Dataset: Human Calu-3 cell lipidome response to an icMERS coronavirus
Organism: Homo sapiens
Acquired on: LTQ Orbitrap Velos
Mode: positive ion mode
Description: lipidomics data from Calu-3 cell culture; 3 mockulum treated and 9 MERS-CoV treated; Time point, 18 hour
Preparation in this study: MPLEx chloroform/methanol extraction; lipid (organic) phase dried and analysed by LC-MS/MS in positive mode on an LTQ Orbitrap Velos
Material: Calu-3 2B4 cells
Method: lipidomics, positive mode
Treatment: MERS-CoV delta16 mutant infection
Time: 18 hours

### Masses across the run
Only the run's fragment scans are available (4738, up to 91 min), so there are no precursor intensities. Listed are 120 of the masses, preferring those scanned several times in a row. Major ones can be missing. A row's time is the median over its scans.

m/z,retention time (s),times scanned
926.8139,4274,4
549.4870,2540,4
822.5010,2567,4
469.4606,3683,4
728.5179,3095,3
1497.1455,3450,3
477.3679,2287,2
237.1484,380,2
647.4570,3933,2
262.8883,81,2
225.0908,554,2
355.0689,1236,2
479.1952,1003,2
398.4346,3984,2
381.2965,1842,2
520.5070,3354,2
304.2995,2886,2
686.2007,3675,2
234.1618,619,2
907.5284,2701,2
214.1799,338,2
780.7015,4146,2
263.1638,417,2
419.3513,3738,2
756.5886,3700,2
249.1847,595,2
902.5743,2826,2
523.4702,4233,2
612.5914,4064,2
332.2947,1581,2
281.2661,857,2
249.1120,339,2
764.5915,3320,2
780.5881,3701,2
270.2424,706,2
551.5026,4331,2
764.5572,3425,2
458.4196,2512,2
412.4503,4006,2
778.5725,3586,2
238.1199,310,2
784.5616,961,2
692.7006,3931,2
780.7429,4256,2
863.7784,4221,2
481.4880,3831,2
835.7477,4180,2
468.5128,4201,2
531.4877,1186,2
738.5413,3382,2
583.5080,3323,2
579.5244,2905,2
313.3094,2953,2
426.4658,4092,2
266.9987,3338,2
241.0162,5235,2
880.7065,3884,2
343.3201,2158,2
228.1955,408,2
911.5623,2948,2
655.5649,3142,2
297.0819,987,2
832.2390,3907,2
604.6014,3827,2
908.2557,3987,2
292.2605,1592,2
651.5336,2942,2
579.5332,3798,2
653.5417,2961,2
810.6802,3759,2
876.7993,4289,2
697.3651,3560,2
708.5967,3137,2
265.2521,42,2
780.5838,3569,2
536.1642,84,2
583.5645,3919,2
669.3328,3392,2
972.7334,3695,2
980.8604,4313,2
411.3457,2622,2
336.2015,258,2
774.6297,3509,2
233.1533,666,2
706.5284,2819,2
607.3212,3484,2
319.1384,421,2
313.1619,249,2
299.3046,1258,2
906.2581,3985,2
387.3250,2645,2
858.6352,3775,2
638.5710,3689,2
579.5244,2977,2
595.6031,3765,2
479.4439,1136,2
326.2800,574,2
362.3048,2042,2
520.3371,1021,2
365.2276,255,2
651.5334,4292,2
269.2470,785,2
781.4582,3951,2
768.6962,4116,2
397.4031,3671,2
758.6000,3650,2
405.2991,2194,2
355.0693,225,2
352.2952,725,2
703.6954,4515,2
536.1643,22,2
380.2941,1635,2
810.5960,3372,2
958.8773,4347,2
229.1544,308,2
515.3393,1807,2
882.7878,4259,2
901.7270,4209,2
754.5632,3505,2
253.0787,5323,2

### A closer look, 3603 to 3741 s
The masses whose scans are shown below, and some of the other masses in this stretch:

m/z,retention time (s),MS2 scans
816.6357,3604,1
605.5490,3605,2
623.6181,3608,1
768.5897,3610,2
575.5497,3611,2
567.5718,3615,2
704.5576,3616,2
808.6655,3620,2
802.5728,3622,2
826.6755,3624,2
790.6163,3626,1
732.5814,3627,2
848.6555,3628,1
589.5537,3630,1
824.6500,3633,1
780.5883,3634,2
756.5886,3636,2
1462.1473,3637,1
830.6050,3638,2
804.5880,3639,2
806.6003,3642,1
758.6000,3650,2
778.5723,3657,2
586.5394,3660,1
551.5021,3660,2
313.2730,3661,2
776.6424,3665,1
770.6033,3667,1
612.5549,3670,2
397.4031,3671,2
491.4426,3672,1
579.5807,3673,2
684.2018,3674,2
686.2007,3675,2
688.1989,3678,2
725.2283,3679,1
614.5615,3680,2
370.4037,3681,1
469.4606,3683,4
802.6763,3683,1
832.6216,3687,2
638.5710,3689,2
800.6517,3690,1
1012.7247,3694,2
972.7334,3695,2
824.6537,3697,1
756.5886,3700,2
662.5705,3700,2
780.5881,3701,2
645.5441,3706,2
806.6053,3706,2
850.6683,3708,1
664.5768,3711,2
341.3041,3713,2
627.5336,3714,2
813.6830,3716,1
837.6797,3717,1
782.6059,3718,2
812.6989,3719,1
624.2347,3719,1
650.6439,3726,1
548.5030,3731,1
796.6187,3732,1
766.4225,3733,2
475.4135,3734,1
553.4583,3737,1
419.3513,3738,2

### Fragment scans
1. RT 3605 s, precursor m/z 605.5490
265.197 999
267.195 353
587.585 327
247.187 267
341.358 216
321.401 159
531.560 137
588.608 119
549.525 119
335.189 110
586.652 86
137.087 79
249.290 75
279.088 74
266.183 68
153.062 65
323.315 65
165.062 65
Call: Ion formula probably C39H73O4+.

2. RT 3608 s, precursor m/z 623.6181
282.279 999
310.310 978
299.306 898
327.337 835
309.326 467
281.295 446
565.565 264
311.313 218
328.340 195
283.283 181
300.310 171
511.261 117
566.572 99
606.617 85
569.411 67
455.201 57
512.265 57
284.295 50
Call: Ion formula probably C38H79N4O2+. A better scan would help confirm this.
Candidates for C38H78N4O2 [M+H]+, with the chance of each: CCCCCCCCCCCCCCCC(=O)NCCNCCNCCNC(=O)CCCCCCCCCCCCCCC: 27%; not listed: 73%
Annotated peaks: m/z 281.295 C18H37N2+; m/z 282.279 C18H36NO+; m/z 284.295 C18H38NO+; m/z 299.306 C18H39N2O+; m/z 309.326 C20H41N2+; m/z 310.310 C20H40NO+; m/z 327.337 C20H43N2O+; m/z 565.565 C36H73N2O2+

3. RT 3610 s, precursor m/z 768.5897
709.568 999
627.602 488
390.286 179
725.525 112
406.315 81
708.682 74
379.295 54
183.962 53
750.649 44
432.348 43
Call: Ion formula probably C44H83NO7P+. A better scan would help confirm this. Much of the strong signal is not assigned to this ion.

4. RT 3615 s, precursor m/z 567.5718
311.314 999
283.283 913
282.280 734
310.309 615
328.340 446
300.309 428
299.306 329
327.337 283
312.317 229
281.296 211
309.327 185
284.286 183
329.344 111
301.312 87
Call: Ion formula C36H73N2O2+; adduct and structure open. What was isolated is the M+2 isotope of that ion.

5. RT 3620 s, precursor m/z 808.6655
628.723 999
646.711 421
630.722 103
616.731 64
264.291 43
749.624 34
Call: Ion formula C48H90NO8+; adduct and structure open. A better scan would help confirm this. Much of the strong signal is not assigned to this ion.

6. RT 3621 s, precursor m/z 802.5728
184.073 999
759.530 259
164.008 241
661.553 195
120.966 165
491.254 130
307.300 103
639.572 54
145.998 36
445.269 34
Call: Ion formula probably C45H82NNaO7P+. Likely class: Glycerophospholipids.
Annotated peaks: m/z 164.008 C2H8NNaO4P+; m/z 307.300 C21H39O+; m/z 491.254 C25H41NaO6P+; m/z 639.572 C43H75O3+; m/z 759.530 C43H77NaO7P+

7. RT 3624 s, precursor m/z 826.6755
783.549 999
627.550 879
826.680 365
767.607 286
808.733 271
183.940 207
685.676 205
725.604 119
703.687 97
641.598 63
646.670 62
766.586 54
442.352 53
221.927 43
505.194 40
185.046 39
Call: Ion formula probably C48H92NO9+. A better scan would help confirm this.

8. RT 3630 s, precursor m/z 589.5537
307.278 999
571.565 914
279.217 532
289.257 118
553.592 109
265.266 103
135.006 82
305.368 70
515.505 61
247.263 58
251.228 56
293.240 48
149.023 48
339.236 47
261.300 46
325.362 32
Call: Ion formula C39H73O3+; adduct and structure open. A better scan would help confirm this.

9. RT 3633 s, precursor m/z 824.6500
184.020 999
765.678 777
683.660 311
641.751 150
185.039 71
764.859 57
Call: Ion formula probably C48H91NO7P+.

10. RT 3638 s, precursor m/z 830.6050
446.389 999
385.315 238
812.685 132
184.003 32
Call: Ion formula C49H85NO7P+; adduct and structure open. Likely class: Glycerophospholipids. A better scan would help confirm this.

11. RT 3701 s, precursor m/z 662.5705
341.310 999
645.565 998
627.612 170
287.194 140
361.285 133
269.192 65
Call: Ion formula probably C41H76NO5+. A better scan would help confirm this.

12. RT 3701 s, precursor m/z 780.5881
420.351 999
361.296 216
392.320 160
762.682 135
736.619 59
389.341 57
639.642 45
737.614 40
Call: Ion formula C45H83NO7P+; adduct and structure open. Likely class: Glycerophospholipids. A better scan would help confirm this.
Annotated peaks: m/z 389.341 C26H45O2+

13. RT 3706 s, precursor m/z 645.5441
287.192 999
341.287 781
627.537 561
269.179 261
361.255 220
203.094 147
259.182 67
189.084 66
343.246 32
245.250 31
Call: Ion formula probably C41H73O5+. A better scan would help confirm this. Much of the strong signal is not assigned to this ion.

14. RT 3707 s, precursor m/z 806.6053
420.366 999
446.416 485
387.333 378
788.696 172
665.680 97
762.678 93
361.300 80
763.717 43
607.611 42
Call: Ion formula probably C47H85NO7P+.

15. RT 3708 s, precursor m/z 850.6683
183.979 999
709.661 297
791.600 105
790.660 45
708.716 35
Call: Ion formula probably C50H93NO7P+. A better scan would help confirm this.
Annotated peaks: m/z 709.661 C45H90O3P+

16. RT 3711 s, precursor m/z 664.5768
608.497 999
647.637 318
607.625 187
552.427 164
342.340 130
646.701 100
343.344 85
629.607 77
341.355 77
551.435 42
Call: Ion formula probably C41H76NO5+. What was isolated is the M+2 isotope of that ion.

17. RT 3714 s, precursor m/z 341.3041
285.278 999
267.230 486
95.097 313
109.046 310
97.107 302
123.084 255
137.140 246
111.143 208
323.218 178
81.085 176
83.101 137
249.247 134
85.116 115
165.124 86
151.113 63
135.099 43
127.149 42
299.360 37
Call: Ion formula probably C21H41O3+. Much of the strong signal is not assigned to this ion.

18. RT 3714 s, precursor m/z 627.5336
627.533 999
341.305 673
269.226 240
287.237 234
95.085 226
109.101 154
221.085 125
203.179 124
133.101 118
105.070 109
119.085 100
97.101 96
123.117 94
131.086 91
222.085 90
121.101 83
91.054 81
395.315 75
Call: Ion formula probably C41H71O4+. Likely class: Glycerolipids.
Annotated peaks: m/z 91.054 C7H7+; m/z 95.085 C7H11+; m/z 97.101 C7H13+; m/z 105.070 C8H9+; m/z 109.101 C8H13+; m/z 119.085 C9H11+; m/z 121.101 C9H13+; m/z 123.117 C9H15+; m/z 131.086 C10H11+; m/z 133.101 C10H13+; m/z 203.179 C15H23+; m/z 269.226 C20H29+; m/z 287.237 C20H31O+; m/z 341.305 C21H41O3+; m/z 395.315 C24H43O4+; m/z 627.533 C41H71O4+ (precursor)

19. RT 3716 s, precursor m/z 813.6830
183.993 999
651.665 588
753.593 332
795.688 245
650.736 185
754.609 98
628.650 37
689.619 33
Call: Ion formula probably C47H94N2O6P+. A better scan would help confirm this.

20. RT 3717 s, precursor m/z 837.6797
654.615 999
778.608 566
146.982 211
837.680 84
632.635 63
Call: Probably SM 42:1;O2, C47H95N2O6P, as [M+Na]+.
Annotated peaks: m/z 146.982 C2H5NaO4P+; m/z 632.635 C42H82NO2+; m/z 778.608 C44H86NNaO6P+; m/z 837.680 C47H95N2NaO6P+ (precursor)

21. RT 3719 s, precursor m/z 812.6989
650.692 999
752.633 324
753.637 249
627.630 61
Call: Ion formula probably C48H94NO8+. A better scan would help confirm this.
Annotated peaks: m/z 627.630 C40H83O4+

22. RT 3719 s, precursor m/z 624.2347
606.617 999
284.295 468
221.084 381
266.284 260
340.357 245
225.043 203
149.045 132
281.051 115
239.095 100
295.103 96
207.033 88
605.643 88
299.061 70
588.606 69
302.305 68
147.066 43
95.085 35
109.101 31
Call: Likely siloxane background ion. A better scan would help confirm this.

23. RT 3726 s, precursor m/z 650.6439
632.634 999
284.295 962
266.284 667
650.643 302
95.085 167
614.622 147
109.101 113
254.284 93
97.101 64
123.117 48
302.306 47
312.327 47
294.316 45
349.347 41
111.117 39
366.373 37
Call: Tentatively the lipid Cer 42:1;O2 (C42H83NO3, [M+H]+).
Annotated peaks: m/z 95.085 C7H11+; m/z 97.101 C7H13+; m/z 109.101 C8H13+; m/z 123.117 C9H15+; m/z 254.284 C17H36N+; m/z 266.284 C18H36N+; m/z 284.295 C18H38NO+; m/z 294.316 C20H40N+; m/z 302.306 C18H40NO2+; m/z 312.327 C20H42NO+; m/z 349.347 C24H45O+; m/z 614.622 C42H80NO+; m/z 632.634 C42H82NO2+; m/z 650.643 C42H84NO3+ (precursor)

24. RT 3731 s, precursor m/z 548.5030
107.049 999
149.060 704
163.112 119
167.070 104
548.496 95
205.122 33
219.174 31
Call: Likely Irganox 1076, CCCCCCCCCCCCCCCCCCOC(=O)CCc1cc(C(C)(C)C)c(O)c(C(C)(C)C)c1 or a close isomer (C35H62O3, [M+NH4]+). Likely class: Fatty Acyls.
Annotated peaks: m/z 107.049 C7H7O+; m/z 149.060 C9H9O2+; m/z 163.112 C11H15O+; m/z 167.070 C9H11O3+

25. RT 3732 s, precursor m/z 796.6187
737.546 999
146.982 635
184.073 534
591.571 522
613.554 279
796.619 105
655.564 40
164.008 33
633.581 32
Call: Ion formula probably C44H88NNaO7P+.
Annotated peaks: m/z 146.982 C2H5NaO4P+; m/z 591.571 C39H75O3+; m/z 737.546 C41H79NaO7P+; m/z 796.619 C44H88NNaO7P+ (precursor)

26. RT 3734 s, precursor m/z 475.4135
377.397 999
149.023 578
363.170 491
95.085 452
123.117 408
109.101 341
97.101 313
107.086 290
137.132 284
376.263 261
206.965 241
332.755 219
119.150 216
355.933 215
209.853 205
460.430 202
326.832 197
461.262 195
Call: Ion formula probably C31H55O3+.

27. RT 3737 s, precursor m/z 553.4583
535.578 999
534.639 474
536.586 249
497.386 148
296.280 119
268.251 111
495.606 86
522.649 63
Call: Ion formula probably C35H62NaO3+. Another ion of the same compound would help confirm this.

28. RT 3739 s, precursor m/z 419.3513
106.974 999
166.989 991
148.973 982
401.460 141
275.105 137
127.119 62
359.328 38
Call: Ion formula C27H47O3+; adduct and structure open. A better scan would help confirm this. Much of the strong signal is not assigned to this ion.

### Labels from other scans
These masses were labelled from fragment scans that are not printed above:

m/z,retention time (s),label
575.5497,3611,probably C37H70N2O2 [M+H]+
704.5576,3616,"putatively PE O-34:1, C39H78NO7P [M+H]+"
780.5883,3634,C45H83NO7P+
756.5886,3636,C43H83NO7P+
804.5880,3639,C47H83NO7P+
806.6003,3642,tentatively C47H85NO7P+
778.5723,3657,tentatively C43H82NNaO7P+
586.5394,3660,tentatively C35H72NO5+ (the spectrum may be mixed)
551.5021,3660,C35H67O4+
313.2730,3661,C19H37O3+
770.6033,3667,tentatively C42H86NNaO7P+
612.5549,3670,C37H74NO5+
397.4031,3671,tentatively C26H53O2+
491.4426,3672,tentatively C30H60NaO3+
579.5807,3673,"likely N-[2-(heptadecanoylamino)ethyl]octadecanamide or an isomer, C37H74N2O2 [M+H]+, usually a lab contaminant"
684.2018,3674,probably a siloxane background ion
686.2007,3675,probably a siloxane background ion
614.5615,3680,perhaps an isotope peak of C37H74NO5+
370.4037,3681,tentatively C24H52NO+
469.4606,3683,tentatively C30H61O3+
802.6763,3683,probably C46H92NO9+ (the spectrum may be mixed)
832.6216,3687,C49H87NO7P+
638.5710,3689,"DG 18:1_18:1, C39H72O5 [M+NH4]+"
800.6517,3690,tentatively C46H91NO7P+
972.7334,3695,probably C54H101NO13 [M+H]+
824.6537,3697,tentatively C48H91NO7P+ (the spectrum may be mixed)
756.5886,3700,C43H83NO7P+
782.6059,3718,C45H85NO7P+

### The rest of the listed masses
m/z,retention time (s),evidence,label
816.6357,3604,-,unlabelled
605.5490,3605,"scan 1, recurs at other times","tentatively C39H73O4+ (perhaps background, or a peak's tail)"
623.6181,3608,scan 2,tentatively C38H79N4O2+
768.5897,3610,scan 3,tentatively C44H83NO7P+ (the spectrum may be mixed)
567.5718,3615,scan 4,perhaps an isotope peak of C36H73N2O2+
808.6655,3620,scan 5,probably C48H90NO8+ (the spectrum may be mixed)
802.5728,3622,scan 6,tentatively C45H82NNaO7P+
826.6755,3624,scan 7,tentatively C48H92NO9+
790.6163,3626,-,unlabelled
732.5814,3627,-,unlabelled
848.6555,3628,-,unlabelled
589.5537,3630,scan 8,probably C39H73O3+
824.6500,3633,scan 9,tentatively C48H91NO7P+
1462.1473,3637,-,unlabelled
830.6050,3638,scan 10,probably C49H85NO7P+
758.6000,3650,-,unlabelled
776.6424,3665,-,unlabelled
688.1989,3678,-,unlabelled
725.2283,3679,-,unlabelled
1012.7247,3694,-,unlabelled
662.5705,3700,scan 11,tentatively C41H76NO5+
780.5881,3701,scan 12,probably C45H83NO7P+
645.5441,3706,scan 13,tentatively C41H73O5+ (the spectrum may be mixed)
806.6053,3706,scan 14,tentatively C47H85NO7P+
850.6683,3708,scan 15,tentatively C50H93NO7P+
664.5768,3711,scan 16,perhaps an isotope peak of C41H76NO5+
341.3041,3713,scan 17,tentatively C21H41O3+ (the spectrum may be mixed)
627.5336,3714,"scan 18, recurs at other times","tentatively C41H71O4+ (perhaps background, or a peak's tail)"
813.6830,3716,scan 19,tentatively C47H94N2O6P+
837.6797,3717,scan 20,"likely SM 42:1;O2, C47H95N2O6P [M+Na]+"
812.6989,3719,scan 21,tentatively C48H94NO8+
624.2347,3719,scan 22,probably a siloxane background ion
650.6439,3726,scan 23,"tentatively Cer 42:1;O2, C42H83NO3 [M+H]+"
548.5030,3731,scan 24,"likely Irganox 1076 or an isomer, C35H62O3 [M+NH4]+, usually a lab contaminant"
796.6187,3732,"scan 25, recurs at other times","tentatively C44H88NNaO7P+ (perhaps background, or a peak's tail)"
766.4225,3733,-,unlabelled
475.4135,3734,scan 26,tentatively C31H55O3+
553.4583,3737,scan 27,tentatively C35H62NaO3+
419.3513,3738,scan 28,probably C27H47O3+ (the spectrum may be mixed)